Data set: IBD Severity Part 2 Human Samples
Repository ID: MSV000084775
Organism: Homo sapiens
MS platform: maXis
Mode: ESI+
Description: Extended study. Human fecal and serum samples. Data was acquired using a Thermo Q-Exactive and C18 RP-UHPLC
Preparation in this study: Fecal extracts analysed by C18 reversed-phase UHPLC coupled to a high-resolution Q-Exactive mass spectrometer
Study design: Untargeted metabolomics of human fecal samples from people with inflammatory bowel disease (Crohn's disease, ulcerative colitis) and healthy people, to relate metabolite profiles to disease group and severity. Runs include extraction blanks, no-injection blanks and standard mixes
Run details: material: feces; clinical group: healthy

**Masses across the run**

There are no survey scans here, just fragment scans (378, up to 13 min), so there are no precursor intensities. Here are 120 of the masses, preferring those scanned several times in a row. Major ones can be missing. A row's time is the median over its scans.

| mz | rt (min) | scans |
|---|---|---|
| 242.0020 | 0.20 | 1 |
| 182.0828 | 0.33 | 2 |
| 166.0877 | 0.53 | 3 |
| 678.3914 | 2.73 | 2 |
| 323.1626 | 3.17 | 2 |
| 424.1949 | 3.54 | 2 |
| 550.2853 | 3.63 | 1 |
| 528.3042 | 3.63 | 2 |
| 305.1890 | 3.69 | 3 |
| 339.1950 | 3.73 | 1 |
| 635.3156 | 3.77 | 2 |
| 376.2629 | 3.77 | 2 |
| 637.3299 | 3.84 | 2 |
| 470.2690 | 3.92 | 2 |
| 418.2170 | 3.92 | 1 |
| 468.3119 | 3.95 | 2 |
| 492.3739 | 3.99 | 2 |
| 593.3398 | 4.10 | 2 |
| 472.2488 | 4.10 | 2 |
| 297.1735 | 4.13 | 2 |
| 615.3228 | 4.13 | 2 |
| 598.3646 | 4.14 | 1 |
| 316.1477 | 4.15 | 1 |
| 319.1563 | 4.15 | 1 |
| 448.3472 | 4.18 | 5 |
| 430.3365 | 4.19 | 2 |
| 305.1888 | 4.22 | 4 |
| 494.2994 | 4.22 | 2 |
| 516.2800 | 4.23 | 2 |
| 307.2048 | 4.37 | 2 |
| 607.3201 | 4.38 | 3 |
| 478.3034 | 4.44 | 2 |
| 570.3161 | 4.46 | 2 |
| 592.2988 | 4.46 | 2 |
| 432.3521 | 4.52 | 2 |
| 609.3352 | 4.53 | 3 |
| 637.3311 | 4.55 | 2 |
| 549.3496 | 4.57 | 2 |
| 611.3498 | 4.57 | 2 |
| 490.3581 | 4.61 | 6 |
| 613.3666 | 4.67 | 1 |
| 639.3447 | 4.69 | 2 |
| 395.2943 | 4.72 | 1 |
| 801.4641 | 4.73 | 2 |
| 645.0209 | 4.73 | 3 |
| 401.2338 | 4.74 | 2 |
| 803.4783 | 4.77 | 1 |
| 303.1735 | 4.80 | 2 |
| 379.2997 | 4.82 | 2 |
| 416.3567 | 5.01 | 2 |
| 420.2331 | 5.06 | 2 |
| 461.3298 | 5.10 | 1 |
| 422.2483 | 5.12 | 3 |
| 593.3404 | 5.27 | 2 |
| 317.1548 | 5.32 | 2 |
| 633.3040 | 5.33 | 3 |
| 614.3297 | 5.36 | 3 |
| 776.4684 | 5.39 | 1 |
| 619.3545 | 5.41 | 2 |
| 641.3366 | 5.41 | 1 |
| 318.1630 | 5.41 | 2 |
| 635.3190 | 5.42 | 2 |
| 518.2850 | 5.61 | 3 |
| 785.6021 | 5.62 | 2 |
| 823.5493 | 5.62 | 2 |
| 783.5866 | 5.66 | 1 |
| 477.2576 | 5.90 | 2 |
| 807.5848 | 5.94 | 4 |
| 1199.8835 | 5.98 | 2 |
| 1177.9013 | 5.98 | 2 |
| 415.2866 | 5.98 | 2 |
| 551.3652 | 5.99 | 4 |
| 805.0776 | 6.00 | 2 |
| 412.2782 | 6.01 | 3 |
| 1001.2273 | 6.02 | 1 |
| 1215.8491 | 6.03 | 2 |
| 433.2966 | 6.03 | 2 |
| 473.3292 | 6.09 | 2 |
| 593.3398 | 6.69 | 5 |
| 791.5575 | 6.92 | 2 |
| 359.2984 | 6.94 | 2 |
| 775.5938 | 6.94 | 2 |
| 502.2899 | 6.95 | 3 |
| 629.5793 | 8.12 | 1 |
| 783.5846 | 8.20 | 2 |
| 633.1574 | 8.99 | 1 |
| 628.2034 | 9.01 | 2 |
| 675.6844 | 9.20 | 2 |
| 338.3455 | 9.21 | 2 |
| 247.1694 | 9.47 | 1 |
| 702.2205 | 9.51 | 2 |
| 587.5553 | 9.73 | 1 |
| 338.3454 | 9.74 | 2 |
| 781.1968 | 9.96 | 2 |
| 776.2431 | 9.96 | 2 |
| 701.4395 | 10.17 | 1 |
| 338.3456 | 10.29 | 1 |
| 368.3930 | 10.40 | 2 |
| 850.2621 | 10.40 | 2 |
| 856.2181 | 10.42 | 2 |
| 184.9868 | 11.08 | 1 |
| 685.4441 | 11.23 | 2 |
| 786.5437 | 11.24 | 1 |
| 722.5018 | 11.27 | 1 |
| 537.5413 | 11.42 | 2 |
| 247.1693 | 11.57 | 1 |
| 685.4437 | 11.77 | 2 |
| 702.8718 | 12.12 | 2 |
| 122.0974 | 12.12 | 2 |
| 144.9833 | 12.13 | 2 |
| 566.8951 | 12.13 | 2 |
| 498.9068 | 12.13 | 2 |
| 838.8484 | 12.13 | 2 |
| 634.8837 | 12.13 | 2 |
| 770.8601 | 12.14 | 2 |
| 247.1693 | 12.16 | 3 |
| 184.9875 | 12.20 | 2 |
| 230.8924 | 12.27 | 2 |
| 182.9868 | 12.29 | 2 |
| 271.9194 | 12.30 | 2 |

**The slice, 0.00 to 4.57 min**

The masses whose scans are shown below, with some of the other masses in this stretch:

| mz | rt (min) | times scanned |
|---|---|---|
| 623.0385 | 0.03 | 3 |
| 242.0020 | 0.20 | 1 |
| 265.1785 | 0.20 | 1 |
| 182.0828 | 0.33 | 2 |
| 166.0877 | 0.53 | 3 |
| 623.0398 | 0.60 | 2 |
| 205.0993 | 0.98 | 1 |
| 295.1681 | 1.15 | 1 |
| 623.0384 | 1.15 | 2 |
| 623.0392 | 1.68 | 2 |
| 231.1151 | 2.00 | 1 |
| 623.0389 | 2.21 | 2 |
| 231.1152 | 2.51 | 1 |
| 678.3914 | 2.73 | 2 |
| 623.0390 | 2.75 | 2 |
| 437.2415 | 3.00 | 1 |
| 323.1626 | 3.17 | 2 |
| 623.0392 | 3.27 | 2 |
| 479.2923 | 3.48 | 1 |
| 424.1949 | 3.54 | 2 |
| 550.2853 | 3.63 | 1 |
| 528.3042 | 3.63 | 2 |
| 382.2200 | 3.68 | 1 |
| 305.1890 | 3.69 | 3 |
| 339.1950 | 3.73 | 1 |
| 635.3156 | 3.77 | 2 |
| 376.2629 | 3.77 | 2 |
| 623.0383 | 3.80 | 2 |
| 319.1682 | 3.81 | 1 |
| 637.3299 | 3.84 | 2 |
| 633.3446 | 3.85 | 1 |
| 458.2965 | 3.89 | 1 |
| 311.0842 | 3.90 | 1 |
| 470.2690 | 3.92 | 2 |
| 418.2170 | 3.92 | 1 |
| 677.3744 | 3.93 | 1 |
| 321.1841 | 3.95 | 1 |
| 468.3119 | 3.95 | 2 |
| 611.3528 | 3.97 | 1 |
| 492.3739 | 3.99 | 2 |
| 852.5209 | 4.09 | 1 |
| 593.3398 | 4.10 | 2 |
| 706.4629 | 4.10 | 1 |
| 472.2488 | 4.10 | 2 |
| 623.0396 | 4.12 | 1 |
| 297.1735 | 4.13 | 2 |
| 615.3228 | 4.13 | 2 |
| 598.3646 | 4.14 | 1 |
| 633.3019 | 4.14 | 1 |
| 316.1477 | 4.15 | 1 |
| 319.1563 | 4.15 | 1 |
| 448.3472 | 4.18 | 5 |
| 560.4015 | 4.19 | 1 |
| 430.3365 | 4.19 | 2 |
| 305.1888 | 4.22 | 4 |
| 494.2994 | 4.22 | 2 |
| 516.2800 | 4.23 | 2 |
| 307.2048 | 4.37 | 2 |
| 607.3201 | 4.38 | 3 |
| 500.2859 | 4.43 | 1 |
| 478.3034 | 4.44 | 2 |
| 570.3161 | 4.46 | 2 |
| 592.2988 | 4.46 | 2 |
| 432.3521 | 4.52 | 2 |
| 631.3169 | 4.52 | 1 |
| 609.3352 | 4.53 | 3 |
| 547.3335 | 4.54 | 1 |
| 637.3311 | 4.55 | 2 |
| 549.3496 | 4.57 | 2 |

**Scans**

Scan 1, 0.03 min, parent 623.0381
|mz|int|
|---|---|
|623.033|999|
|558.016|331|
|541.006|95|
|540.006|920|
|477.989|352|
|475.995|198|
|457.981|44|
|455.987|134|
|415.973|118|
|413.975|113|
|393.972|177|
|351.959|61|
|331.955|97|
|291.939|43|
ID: Likely inorganic or metal-containing ion. This scan alone may not settle the call. Confidence 0.77.

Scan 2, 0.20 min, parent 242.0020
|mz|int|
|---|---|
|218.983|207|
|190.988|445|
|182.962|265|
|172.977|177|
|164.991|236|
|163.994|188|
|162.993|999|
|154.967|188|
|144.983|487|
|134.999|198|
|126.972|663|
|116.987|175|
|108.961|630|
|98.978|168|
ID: Likely inorganic or metal-containing ion. Confidence 0.80.

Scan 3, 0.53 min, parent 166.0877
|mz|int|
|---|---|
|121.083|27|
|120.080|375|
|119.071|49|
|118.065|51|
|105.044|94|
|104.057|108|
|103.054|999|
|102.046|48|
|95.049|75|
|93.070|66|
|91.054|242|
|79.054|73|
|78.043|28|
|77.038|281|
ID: Tentatively Phenylalanine, NC(Cc1ccccc1)C(=O)O (C9H11NO2, [M+H]+). Confidence 0.67.
Structure candidates for C9H11NO2 [M+H]+, most likely first:
- Phenylalanine, NC(Cc1ccccc1)C(=O)O 67%
- none of these 33%
Annotated peaks:
- m/z 77.038 C6H5+ loss of C3H7NO2
- m/z 79.054 C6H7+ loss of C3H5NO2
- m/z 91.054 C7H7+ loss of C2H5NO2
- m/z 93.070 C7H9+ loss of C2H3NO2
- m/z 95.049 C6H7O+ loss of C3H5NO
- m/z 103.054 C8H7+ loss of CH5NO2
- m/z 118.065 C8H8N+ loss of CH4O2
- m/z 120.080 C8H10N+ loss of CH2O2

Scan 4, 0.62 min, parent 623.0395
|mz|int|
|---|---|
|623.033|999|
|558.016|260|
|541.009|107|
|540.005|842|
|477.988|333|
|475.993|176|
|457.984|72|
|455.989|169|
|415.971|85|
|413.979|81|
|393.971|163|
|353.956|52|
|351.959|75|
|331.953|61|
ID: Likely inorganic or metal-containing ion. This scan alone may not settle the call. Confidence 0.76.

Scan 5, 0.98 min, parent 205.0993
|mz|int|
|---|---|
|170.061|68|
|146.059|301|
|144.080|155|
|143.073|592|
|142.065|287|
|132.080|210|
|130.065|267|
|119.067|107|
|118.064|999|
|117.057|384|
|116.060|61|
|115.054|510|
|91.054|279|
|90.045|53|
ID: Likely formula C11H12N2O2 ([M+H]+, ion C11H13N2O2+). Confidence 0.86. Likely class: Indoles and derivatives.
Structure candidates for C11H12N2O2 [M+H]+, most likely first:
- Tryptophan, NC(Cc1c[nH]c2ccccc12)C(=O)O 16%
- none of these 84%
Annotated peaks:
- m/z 91.054 C7H7+
- m/z 115.054 C9H7+ loss of C2H6N2O2
- m/z 118.064 C8H8N+ loss of C3H5NO2
- m/z 130.065 C9H8N+ loss of C2H5NO2
- m/z 132.080 C9H10N+ loss of C2H3NO2
- m/z 142.065 C10H8N+ loss of CH5NO2
- m/z 144.080 C10H10N+ loss of CH3NO2
- m/z 146.059 C9H8NO+ loss of C2H5NO
- m/z 170.061 C11H8NO+ loss of H2O + NH3

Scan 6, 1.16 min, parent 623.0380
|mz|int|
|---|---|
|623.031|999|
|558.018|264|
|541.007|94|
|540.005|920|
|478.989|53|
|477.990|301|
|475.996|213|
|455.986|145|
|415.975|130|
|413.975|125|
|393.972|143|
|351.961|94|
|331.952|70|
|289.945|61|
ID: Likely inorganic or metal-containing ion. This scan alone may not settle the call. Confidence 0.77.

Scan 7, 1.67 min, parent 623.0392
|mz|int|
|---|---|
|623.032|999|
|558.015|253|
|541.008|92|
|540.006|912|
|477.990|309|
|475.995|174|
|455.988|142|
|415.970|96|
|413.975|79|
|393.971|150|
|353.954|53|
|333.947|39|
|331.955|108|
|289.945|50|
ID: Likely inorganic or metal-containing ion. This scan alone may not settle the call. Confidence 0.75.

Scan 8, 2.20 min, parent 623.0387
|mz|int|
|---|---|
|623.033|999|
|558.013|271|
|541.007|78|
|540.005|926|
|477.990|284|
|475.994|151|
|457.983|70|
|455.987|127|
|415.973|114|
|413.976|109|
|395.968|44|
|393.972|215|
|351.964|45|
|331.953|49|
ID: Likely inorganic or metal-containing ion. This scan alone may not settle the call. Confidence 0.76.

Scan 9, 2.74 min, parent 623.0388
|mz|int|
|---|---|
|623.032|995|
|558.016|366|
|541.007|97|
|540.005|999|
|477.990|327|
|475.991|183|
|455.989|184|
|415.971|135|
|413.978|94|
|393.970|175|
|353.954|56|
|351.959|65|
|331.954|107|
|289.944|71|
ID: Likely inorganic or metal-containing ion. This scan alone may not settle the call. Confidence 0.76.

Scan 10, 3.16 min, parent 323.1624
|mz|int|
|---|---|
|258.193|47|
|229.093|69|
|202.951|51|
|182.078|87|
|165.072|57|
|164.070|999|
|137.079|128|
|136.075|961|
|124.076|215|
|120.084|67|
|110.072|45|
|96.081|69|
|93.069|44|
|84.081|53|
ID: Composition C16H23N2O5+; not identified further. This scan alone may not settle the call. Confidence 0.92.
Annotated peaks:
- m/z 84.081 C5H10N+
- m/z 93.069 C7H9+
- m/z 96.081 C6H10N+
- m/z 124.076 C7H10NO+
- m/z 136.075 C8H10NO+
- m/z 164.070 C9H10NO2+
- m/z 182.078 C9H12NO3+

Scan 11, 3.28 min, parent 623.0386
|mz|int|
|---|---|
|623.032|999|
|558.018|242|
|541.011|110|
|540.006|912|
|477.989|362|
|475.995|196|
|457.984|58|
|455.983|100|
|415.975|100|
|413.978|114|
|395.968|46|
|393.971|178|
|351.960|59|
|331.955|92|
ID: Likely inorganic or metal-containing ion. This scan alone may not settle the call. Confidence 0.76.

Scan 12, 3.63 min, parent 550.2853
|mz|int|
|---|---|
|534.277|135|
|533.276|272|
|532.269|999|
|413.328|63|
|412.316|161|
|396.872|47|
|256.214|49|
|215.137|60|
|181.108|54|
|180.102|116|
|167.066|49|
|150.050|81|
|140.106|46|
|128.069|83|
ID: Likely formula C27H45NO7S ([M+Na]+, ion C27H45NNaO7S+). Confidence 0.90. Likely class: Steroids and steroid derivatives. This ion alone may not settle the call.
Annotated peaks:
- m/z 140.106 C8H14NO+
- m/z 167.066 C7H12NaO3+
- m/z 215.137 C13H20NaO+
- m/z 412.316 C25H43NNaO2+
- m/z 413.328 C24H45O5+
- m/z 532.269 C27H43NNaO6S+ loss of H2O

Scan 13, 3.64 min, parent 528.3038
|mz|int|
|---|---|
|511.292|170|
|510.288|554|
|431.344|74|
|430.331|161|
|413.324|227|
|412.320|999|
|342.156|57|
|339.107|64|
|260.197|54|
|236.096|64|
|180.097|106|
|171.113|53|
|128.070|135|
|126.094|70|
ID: Appears at about the same time as scan 12, and the two masses fit one molecule, C27H45NO7S, as [M+Na]+ there and [M+H]+ here. The ion is then C27H46NO7S+.
Annotated peaks:
- m/z 128.070 C6H10NO2+
- m/z 236.096 C9H18NO4S+
- m/z 412.320 C24H46NO2S+
- m/z 430.331 C27H44NO3+ loss of H2O4S
- m/z 510.288 C27H44NO6S+ loss of H2O

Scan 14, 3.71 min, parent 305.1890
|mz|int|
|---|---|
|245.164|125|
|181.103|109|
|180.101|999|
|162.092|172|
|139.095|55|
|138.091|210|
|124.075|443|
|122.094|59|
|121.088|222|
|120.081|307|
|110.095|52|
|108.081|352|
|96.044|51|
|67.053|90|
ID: Tentative composition C17H25N2O3+. Confidence 0.66.
Annotated peaks:
- m/z 67.053 C5H7+
- m/z 96.044 C5H6NO+
- m/z 108.081 C7H10N+
- m/z 110.095 C7H12N+
- m/z 120.081 C8H10N+
- m/z 122.094 C8H12N+
- m/z 124.075 C7H10NO+
- m/z 138.091 C8H12NO+
- m/z 162.092 C10H12NO+
- m/z 180.101 C10H14NO2+
- m/z 245.164 C15H21N2O+ loss of C2H4O2

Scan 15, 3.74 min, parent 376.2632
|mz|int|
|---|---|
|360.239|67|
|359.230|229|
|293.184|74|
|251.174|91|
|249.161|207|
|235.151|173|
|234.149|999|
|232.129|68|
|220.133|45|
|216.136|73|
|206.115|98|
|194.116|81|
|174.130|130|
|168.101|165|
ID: Likely formula C21H33N3O3 ([M+H]+, ion C21H34N3O3+). This scan alone may not settle the call. Confidence 0.81.
Annotated peaks:
- m/z 168.101 C9H14NO2+
- m/z 194.116 C11H16NO2+
- m/z 206.115 C12H16NO2+
- m/z 216.136 C14H18NO+
- m/z 220.133 C13H18NO2+
- m/z 232.129 C14H18NO2+
- m/z 234.149 C14H20NO2+
- m/z 251.174 C14H23N2O2+
- m/z 293.184 C16H25N2O3+ loss of C5H9N
- m/z 359.230 C21H31N2O3+ loss of NH3

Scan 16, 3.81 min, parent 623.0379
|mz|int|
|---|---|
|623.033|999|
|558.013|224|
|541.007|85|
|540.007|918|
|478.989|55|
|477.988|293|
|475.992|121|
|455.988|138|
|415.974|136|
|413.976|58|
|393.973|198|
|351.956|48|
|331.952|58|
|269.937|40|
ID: Likely inorganic or metal-containing ion. This scan alone may not settle the call. Confidence 0.76.

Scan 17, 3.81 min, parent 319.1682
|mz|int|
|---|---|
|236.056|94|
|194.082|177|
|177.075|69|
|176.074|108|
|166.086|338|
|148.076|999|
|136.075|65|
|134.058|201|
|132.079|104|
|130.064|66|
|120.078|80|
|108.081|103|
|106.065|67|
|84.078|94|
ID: Likely formula C17H22N2O4 ([M+H]+, ion C17H23N2O4+). Confidence 0.84.
Annotated peaks:
- m/z 106.065 C7H8N+
- m/z 108.081 C7H10N+
- m/z 130.064 C9H8N+
- m/z 132.079 C9H10N+
- m/z 134.058 C8H8NO+
- m/z 136.075 C8H10NO+
- m/z 148.076 C9H10NO+
- m/z 166.086 C9H12NO2+
- m/z 194.082 C10H12NO3+

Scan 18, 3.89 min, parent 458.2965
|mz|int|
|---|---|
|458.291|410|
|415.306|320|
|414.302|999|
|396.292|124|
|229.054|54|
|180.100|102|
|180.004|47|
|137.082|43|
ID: Tentative composition C27H40NO5+. Confidence 0.87.
Annotated peaks:
- m/z 180.100 C10H14NO2+
- m/z 414.302 C26H40NO3+ loss of CO2
- m/z 458.291 precursor

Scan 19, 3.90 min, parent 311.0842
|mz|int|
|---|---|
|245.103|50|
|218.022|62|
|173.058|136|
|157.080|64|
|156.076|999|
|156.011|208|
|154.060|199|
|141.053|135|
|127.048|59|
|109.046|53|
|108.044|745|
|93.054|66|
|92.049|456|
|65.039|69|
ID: Tentatively Sulfadimethoxine, COc1cc(NS(=O)(=O)c2ccc(N)cc2)nc(OC)n1 (C12H14N4O4S, [M+H]+). This scan alone may not settle the call. Confidence 0.62.
Structure candidates for C12H14N4O4S [M+H]+, most likely first:
- Sulfadimethoxine, COc1cc(NS(=O)(=O)c2ccc(N)cc2)nc(OC)n1 62%
- Sulfadoxine, COc1ncnc(NS(=O)(=O)c2ccc(N)cc2)c1OC 6%
- sulphamoprine, COc1cc(OC)nc(NS(=O)(=O)c2ccc(N)cc2)n1 5%
- none of these 27%
Annotated peaks:
- m/z 65.039 C5H5+
- m/z 92.049 C6H6N+
- m/z 108.044 C6H6NO+
- m/z 127.048 C5H7N2O2+
- m/z 154.060 C6H8N3O2+
- m/z 156.011 C6H6NO2S+
- m/z 156.076 C6H10N3O2+
- m/z 218.022 C6H8N3O4S+ loss of C6H7N
- m/z 245.103 C12H13N4O2+ loss of H2O2S

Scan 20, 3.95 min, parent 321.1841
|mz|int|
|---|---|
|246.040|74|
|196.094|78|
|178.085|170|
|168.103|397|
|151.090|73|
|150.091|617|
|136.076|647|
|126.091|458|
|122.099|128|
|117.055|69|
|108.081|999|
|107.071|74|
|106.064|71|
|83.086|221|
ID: Tentative composition C17H25N2O4+. This scan alone may not settle the call. Confidence 0.67.
Annotated peaks:
- m/z 83.086 C6H11+
- m/z 106.064 C7H8N+
- m/z 107.071 C4H11O3+
- m/z 108.081 C7H10N+
- m/z 117.055 C5H9O3+
- m/z 126.091 C7H12NO+
- m/z 136.076 C8H10NO+
- m/z 150.091 C9H12NO+
- m/z 168.103 C9H14NO2+
- m/z 178.085 C10H12NO2+
- m/z 196.094 C10H14NO3+

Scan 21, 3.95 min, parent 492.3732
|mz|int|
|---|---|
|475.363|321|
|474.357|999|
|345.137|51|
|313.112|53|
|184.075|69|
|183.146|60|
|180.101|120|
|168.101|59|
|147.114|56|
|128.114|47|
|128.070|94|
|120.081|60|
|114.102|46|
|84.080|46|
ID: Tentative composition C29H50NO5+. This scan alone may not settle the call. Confidence 0.76.
Annotated peaks:
- m/z 84.080 C5H10N+
- m/z 120.081 C8H10N+
- m/z 128.070 C6H10NO2+
- m/z 168.101 C9H14NO2+
- m/z 180.101 C10H14NO2+
- m/z 184.075 C12H10NO+
- m/z 474.357 C29H48NO4+ loss of H2O

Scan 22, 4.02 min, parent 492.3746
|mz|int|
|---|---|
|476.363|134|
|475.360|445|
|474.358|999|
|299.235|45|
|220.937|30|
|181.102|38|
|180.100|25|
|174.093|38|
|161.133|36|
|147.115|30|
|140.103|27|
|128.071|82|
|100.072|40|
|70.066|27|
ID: Likely formula C29H49NO5 ([M+H]+, ion C29H50NO5+). Confidence 0.90. Likely class: Steroids and steroid derivatives.
Annotated peaks:
- m/z 128.071 C6H10NO2+
- m/z 299.235 C21H31O+
- m/z 474.358 C29H48NO4+ loss of H2O

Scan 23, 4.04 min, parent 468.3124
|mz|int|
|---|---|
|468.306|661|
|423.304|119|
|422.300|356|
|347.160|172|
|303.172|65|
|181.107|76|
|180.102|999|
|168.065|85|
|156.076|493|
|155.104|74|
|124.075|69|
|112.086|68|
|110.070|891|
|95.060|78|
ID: Tentative composition C24H42N3O6+. Confidence 0.77.
Annotated peaks:
- m/z 95.060 C5H7N2+
- m/z 110.070 C5H8N3+
- m/z 112.086 C5H10N3+
- m/z 124.075 C7H10NO+
- m/z 156.076 C6H10N3O2+
- m/z 168.065 C8H10NO3+
- m/z 180.102 C10H14NO2+
- m/z 422.300 C23H40N3O4+ loss of CH2O2
- m/z 468.306 precursor

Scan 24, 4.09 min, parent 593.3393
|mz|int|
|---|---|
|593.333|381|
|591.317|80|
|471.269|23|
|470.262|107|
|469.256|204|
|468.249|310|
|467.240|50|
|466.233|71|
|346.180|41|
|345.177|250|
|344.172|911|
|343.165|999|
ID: Likely formula C33H44N4O6 ([M+H]+, ion C33H45N4O6+). Confidence 0.88. Likely class: Tetrapyrroles and derivatives.
Structure candidates for C33H44N4O6 [M+H]+, most likely first:
- CCC1=C(C)C(=O)NC1CC1=NC(=Cc2[nH]c(CC3NC(=O)C(CC)C3C)c(C)c2CCC(=O)O)C(CCC(=O)O)=C1C (in silico) 12%
- CCC=C(C)C(Cc1[nH]c(C=C2N=C(CC3NC(=O)C(C)=C3CC)C(C)=C2CCC(=O)O)c(CCC(=O)O)c1C)NC=O 4%
- none of these 84%
Annotated peaks:
- m/z 344.172 C22H22N3O+
- m/z 467.240 C28H35O6+
- m/z 469.256 C28H37O6+
- m/z 593.333 precursor

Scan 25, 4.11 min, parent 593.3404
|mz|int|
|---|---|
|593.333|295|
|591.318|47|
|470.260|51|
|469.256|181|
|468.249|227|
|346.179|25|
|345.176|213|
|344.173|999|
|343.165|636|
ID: Likely formula C33H44N4O6 ([M+H]+, ion C33H45N4O6+). Confidence 0.88. Likely class: Tetrapyrroles and derivatives.
Structure candidates for C33H44N4O6 [M+H]+, most likely first:
- CCC1=C(C)C(=O)NC1CC1=NC(=Cc2[nH]c(CC3NC(=O)C(CC)C3C)c(C)c2CCC(=O)O)C(CCC(=O)O)=C1C (in silico) 12%
- CCC=C(C)C(Cc1[nH]c(C=C2N=C(CC3NC(=O)C(C)=C3CC)C(C)=C2CCC(=O)O)c(CCC(=O)O)c1C)NC=O 4%
- none of these 84%
Annotated peaks:
- m/z 344.173 C22H22N3O+
- m/z 469.256 C28H37O6+
- m/z 593.333 precursor

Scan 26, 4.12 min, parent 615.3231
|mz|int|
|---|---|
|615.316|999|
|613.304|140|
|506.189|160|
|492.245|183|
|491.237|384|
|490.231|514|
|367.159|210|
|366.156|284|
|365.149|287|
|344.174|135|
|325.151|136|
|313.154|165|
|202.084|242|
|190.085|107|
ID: Elutes with scan 24, and the two masses fit one molecule, C33H44N4O6, as [M+H]+ there and [M+Na]+ here. The ion is then C33H44N4NaO6+.
Structure candidates for C33H44N4O6 [M+Na]+, most likely first:
- Urobilinogen, CCC1=C(C)C(Cc2[nH]c(Cc3[nH]c(CC4NC(=O)C(C)=C4CC)c(C)c3CCC(=O)O)c(CCC(=O)O)c2C)NC1=O 47%
- CCC1=C(C)C(Cc2[nH]c(Cc3[nH]c(CC4NC(=O)C(CC)=C4C)c(C)c3CCC(=O)O)c(CCC(=O)O)c2C)NC1=O 6%
- none of these 47%
Annotated peaks:
- m/z 190.085 C11H12NO2+
- m/z 366.156 C22H21N3NaO+
- m/z 615.316 precursor

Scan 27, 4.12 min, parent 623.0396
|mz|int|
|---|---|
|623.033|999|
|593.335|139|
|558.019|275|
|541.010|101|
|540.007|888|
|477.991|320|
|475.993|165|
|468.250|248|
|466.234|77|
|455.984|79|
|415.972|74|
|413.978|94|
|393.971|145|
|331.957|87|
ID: Likely inorganic or metal-containing ion. This scan alone may not settle the call. Confidence 0.78.

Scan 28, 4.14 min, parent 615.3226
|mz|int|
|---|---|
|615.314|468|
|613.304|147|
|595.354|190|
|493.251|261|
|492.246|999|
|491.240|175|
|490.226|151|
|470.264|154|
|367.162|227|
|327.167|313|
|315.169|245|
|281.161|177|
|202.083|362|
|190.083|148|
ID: Comes out with scan 24, and the two masses fit one molecule, C33H44N4O6, as [M+H]+ there and [M+Na]+ here. Tentatively Urobilinogen, CCC1=C(C)C(Cc2[nH]c(Cc3[nH]c(CC4NC(=O)C(C)=C4CC)c(C)c3CCC(=O)O)c(CCC(=O)O)c2C)NC1=O (C33H44N4O6, [M+Na]+). Confidence 0.52. Likely class: Tetrapyrroles and derivatives.
Structure candidates for C33H44N4O6 [M+Na]+, most likely first:
- Urobilinogen, CCC1=C(C)C(Cc2[nH]c(Cc3[nH]c(CC4NC(=O)C(C)=C4CC)c(C)c3CCC(=O)O)c(CCC(=O)O)c2C)NC1=O 52%
- CCC1=C(C)C(Cc2[nH]c(Cc3[nH]c(CC4NC(=O)C(CC)=C4C)c(C)c3CCC(=O)O)c(CCC(=O)O)c2C)NC1=O 7%
- none of these 41%

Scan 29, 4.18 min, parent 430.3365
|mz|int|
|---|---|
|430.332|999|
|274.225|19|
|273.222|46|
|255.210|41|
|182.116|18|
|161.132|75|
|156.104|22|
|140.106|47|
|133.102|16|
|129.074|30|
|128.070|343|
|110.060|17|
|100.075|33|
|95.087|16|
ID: Likely formula C27H43NO3 ([M+H]+, ion C27H44NO3+). Confidence 0.84. Likely class: Steroids and steroid derivatives.
Annotated peaks:
- m/z 95.087 C7H11+
- m/z 100.075 C5H10NO+
- m/z 110.060 C6H8NO+
- m/z 128.070 C6H10NO2+
- m/z 133.102 C10H13+
- m/z 140.106 C8H14NO+
- m/z 161.132 C12H17+
- m/z 182.116 C10H16NO2+
- m/z 255.210 C19H27+
- m/z 273.222 C19H29O+
- m/z 430.332 precursor

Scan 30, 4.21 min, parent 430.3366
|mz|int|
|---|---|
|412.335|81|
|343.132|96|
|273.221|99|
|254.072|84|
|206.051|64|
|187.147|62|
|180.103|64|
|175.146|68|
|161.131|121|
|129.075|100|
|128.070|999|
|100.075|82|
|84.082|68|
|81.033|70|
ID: Tentative composition C27H44NO3+. This scan alone may not settle the call. Confidence 0.79.
Annotated peaks:
- m/z 81.033 C5H5O+
- m/z 84.082 C5H10N+
- m/z 100.075 C5H10NO+
- m/z 128.070 C6H10NO2+
- m/z 161.131 C12H17+
- m/z 175.146 C13H19+
- m/z 187.147 C14H19+
- m/z 273.221 C19H29O+

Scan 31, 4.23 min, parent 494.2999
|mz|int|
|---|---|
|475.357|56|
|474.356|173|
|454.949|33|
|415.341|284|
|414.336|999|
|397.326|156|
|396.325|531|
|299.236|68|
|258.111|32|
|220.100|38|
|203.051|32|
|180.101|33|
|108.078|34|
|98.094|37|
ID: Likely formula C27H43NO5S ([M+H]+, ion C27H44NO5S+). This scan alone may not settle the call. Confidence 0.75.
Annotated peaks:
- m/z 396.325 C27H42NO+ loss of H2O4S
- m/z 414.336 C27H44NO2+ loss of SO3

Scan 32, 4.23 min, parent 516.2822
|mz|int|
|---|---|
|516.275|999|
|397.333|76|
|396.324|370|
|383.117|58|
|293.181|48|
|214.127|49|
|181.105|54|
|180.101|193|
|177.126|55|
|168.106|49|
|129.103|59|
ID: Appears at about the same time as scan 31, and together they fit one molecule, C27H43NO5S, as [M+H]+ there and [M+Na]+ here. That would make the ion C27H43NNaO5S+.
Annotated peaks:
- m/z 180.101 C10H14NO2+
- m/z 214.127 C11H20NOS+
- m/z 396.324 C25H43NNaO+
- m/z 516.275 precursor

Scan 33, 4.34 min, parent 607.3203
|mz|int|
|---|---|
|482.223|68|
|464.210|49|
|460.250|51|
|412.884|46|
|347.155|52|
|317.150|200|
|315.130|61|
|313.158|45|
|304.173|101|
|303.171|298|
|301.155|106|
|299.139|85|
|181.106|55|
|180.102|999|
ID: Likely formula C33H42N4O7 ([M+H]+, ion C33H43N4O7+). Confidence 0.86. Likely class: Tetrapyrroles and derivatives.
Annotated peaks:
- m/z 180.102 C10H14NO2+
- m/z 313.158 C23H21O+
- m/z 460.250 C29H34NO4+
- m/z 464.210 C26H30N3O5+
- m/z 482.223 C26H32N3O6+

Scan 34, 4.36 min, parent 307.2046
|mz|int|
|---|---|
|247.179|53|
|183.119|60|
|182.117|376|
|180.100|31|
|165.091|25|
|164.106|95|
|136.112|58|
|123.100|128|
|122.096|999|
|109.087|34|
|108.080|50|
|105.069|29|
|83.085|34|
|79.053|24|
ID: Tentative composition C17H27N2O3+. Confidence 0.51.
Annotated peaks:
- m/z 108.080 C7H10N+
- m/z 122.096 C8H12N+
- m/z 136.112 C9H14N+
- m/z 164.106 C10H14NO+
- m/z 182.117 C10H16NO2+
- m/z 247.179 C15H23N2O+ loss of C2H4O2

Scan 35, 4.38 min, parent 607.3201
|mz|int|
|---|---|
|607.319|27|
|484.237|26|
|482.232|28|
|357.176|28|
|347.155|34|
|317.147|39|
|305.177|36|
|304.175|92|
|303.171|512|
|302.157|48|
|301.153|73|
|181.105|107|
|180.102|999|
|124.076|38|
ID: Likely formula C33H42N4O7 ([M+H]+, ion C33H43N4O7+). Confidence 0.88. Likely class: Tetrapyrroles and derivatives.
Annotated peaks:
- m/z 180.102 C10H14NO2+
- m/z 301.153 C17H21N2O3+
- m/z 302.157 C14H24NO6+

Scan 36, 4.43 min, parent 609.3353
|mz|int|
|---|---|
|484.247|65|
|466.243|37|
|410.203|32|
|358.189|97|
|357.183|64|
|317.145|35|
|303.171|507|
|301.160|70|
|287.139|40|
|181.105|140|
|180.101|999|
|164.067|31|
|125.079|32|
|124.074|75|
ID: Likely formula C33H44N4O7 ([M+H]+, ion C33H45N4O7+). Confidence 0.84. Likely class: Tetrapyrroles and derivatives.
Annotated peaks:
- m/z 180.101 C10H14NO2+
- m/z 357.183 C25H25O2+
- m/z 358.189 C23H24N3O+
- m/z 484.247 C31H34NO4+

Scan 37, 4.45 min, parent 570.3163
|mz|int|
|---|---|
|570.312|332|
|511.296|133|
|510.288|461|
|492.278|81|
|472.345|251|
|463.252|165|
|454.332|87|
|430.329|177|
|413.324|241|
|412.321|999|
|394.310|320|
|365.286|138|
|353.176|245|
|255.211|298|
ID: Likely formula C29H47NO8S ([M+H]+, ion C29H48NO8S+). This scan alone may not settle the call. Confidence 0.74.
Annotated peaks:
- m/z 353.176 C19H29O4S+
- m/z 454.332 C26H48NO3S+
- m/z 463.252 C26H39O5S+
- m/z 492.278 C27H42NO5S+ loss of C2H6O3
- m/z 510.288 C27H44NO6S+ loss of C2H4O2
- m/z 570.312 precursor

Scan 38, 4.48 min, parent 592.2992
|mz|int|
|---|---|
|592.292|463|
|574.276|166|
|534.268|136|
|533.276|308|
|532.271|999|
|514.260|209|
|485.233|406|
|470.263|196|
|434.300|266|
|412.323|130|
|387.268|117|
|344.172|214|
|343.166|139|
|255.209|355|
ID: Appears at about the same time as scan 37, and the two masses fit one molecule, C29H47NO8S, as [M+H]+ there and [M+Na]+ here. The ion is then C29H47NNaO8S+.
Annotated peaks:
- m/z 343.166 C19H28NaO2S+
- m/z 574.276 C29H45NNaO7S+ loss of H2O
- m/z 592.292 precursor

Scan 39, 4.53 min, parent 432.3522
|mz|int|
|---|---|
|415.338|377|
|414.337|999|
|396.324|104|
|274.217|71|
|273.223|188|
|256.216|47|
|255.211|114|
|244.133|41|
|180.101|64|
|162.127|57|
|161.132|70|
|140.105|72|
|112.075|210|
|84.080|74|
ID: Tentative composition C27H46NO3+. This scan alone may not settle the call. Confidence 0.90.
Annotated peaks:
- m/z 84.080 C5H10N+
- m/z 112.075 C6H10NO+
- m/z 140.105 C8H14NO+
- m/z 161.132 C12H17+
- m/z 162.127 C11H16N+
- m/z 180.101 C10H14NO2+
- m/z 255.211 C19H27+
- m/z 273.223 C19H29O+
- m/z 274.217 C18H28NO+
- m/z 396.324 C27H42NO+ loss of 2 H2O
- m/z 414.337 C27H44NO2+ loss of H2O

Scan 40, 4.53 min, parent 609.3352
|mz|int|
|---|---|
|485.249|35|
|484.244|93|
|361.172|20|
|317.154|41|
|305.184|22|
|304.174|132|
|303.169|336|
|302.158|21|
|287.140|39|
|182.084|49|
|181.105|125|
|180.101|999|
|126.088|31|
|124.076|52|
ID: Likely formula C33H44N4O7 ([M+H]+, ion C33H45N4O7+). Confidence 0.86. Likely class: Tetrapyrroles and derivatives.
Annotated peaks:
- m/z 124.076 C7H10NO+
- m/z 180.101 C10H14NO2+
- m/z 303.169 C17H23N2O3+

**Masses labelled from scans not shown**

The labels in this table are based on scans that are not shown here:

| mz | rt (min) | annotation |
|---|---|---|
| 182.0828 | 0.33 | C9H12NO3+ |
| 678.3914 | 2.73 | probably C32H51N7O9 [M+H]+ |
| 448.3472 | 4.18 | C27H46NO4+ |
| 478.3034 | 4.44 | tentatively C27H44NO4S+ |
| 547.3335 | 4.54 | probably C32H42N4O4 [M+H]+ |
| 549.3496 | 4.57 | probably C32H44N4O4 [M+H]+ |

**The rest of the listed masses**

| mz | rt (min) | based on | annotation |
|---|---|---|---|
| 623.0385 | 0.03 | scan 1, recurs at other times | probably an inorganic or metal-containing ion (perhaps background, or a peak's tail) |
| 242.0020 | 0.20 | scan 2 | probably an inorganic or metal-containing ion |
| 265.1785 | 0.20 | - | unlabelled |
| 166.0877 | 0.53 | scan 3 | tentatively Phenylalanine, C9H11NO2 [M+H]+ |
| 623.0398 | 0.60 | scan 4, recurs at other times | probably an inorganic or metal-containing ion (perhaps background, or a peak's tail) |
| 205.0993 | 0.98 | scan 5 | probably C11H12N2O2 [M+H]+ |
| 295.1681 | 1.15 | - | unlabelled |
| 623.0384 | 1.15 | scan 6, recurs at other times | probably an inorganic or metal-containing ion (perhaps background, or a peak's tail) |
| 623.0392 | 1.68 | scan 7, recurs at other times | probably an inorganic or metal-containing ion (perhaps background, or a peak's tail) |
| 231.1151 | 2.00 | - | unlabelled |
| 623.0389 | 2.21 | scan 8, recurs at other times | probably an inorganic or metal-containing ion (perhaps background, or a peak's tail) |
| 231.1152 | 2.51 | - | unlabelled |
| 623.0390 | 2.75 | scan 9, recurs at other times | probably an inorganic or metal-containing ion (perhaps background, or a peak's tail) |
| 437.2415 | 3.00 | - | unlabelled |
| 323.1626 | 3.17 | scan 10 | probably C16H23N2O5+ |
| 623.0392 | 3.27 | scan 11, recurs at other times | probably an inorganic or metal-containing ion (perhaps background, or a peak's tail) |
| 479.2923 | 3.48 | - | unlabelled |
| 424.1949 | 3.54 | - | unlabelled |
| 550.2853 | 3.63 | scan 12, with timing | probably [M+Na]+ of the molecule that gives 528.3042 (C27H45NO7S) |
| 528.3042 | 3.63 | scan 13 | probably C27H45NO7S [M+H]+ |
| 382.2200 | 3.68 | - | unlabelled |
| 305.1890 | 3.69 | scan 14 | tentatively C17H25N2O3+ |
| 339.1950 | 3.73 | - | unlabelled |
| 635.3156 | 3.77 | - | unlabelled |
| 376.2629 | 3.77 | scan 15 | probably C21H33N3O3 [M+H]+ |
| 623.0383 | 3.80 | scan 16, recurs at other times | probably an inorganic or metal-containing ion (perhaps background, or a peak's tail) |
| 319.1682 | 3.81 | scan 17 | probably C17H22N2O4 [M+H]+ |
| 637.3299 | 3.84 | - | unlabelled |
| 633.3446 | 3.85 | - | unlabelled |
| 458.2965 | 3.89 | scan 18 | tentatively C27H40NO5+ |
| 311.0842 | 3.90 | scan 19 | tentatively Sulfadimethoxine, C12H14N4O4S [M+H]+, often an added standard |
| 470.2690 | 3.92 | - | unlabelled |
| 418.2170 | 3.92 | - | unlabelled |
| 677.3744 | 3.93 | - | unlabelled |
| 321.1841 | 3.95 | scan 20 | tentatively C17H25N2O4+ |
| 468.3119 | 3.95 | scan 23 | tentatively C24H42N3O6+ |
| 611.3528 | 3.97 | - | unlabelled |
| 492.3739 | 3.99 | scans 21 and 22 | probably C29H49NO5 [M+H]+ |
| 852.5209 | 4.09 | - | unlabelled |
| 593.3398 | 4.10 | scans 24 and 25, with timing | probably [M+H]+ of the molecule that gives 615.3228 (tentatively Urobilinogen) |
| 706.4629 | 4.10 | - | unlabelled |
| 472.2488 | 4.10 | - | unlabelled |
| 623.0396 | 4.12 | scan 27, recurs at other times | probably an inorganic or metal-containing ion (perhaps background, or a peak's tail) |
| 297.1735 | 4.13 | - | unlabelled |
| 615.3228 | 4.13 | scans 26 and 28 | tentatively Urobilinogen, C33H44N4O6 [M+Na]+ |
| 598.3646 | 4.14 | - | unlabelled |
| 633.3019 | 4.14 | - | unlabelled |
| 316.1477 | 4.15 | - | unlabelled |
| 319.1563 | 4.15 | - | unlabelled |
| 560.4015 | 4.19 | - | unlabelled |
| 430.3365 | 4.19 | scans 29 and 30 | probably C27H43NO3 [M+H]+ |
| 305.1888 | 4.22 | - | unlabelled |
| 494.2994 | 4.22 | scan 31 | probably C27H43NO5S [M+H]+ |
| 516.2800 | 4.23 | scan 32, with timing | probably [M+Na]+ of the molecule that gives 494.2994 (C27H43NO5S) |
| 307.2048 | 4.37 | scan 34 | tentatively C17H27N2O3+ |
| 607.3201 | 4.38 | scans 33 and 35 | probably C33H42N4O7 [M+H]+ |
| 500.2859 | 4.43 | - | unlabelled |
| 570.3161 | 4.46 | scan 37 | probably C29H47NO8S [M+H]+ |
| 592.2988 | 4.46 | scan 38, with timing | probably [M+Na]+ of the molecule that gives 570.3161 (C29H47NO8S) |
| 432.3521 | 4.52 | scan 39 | tentatively C27H46NO3+ |
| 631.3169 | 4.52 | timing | probably [M+Na]+ of the molecule that gives 609.3352 (C33H44N4O7) |
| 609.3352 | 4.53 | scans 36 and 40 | probably C33H44N4O7 [M+H]+ |
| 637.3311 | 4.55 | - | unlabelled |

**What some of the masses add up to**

- At 3.63 min, 2 masses probably come from one molecule, C27H45NO7S: 528.3042 [M+H]+ and 550.2853 [M+Na]+.
- At 4.13 min, 2 masses probably come from one molecule, tentatively Urobilinogen (C33H44N4O6): 615.3228 [M+Na]+ and 593.3398 [M+H]+.
- At 4.22 min, 2 masses probably come from one molecule, C27H43NO5S: 494.2994 [M+H]+ and 516.2800 [M+Na]+.
- At 4.46 min, 2 masses probably come from one molecule, C29H47NO8S: 570.3161 [M+H]+ and 592.2988 [M+Na]+.
- At 4.53 min, 2 masses probably come from one molecule, C33H44N4O7: 609.3352 [M+H]+ and 631.3169 [M+Na]+.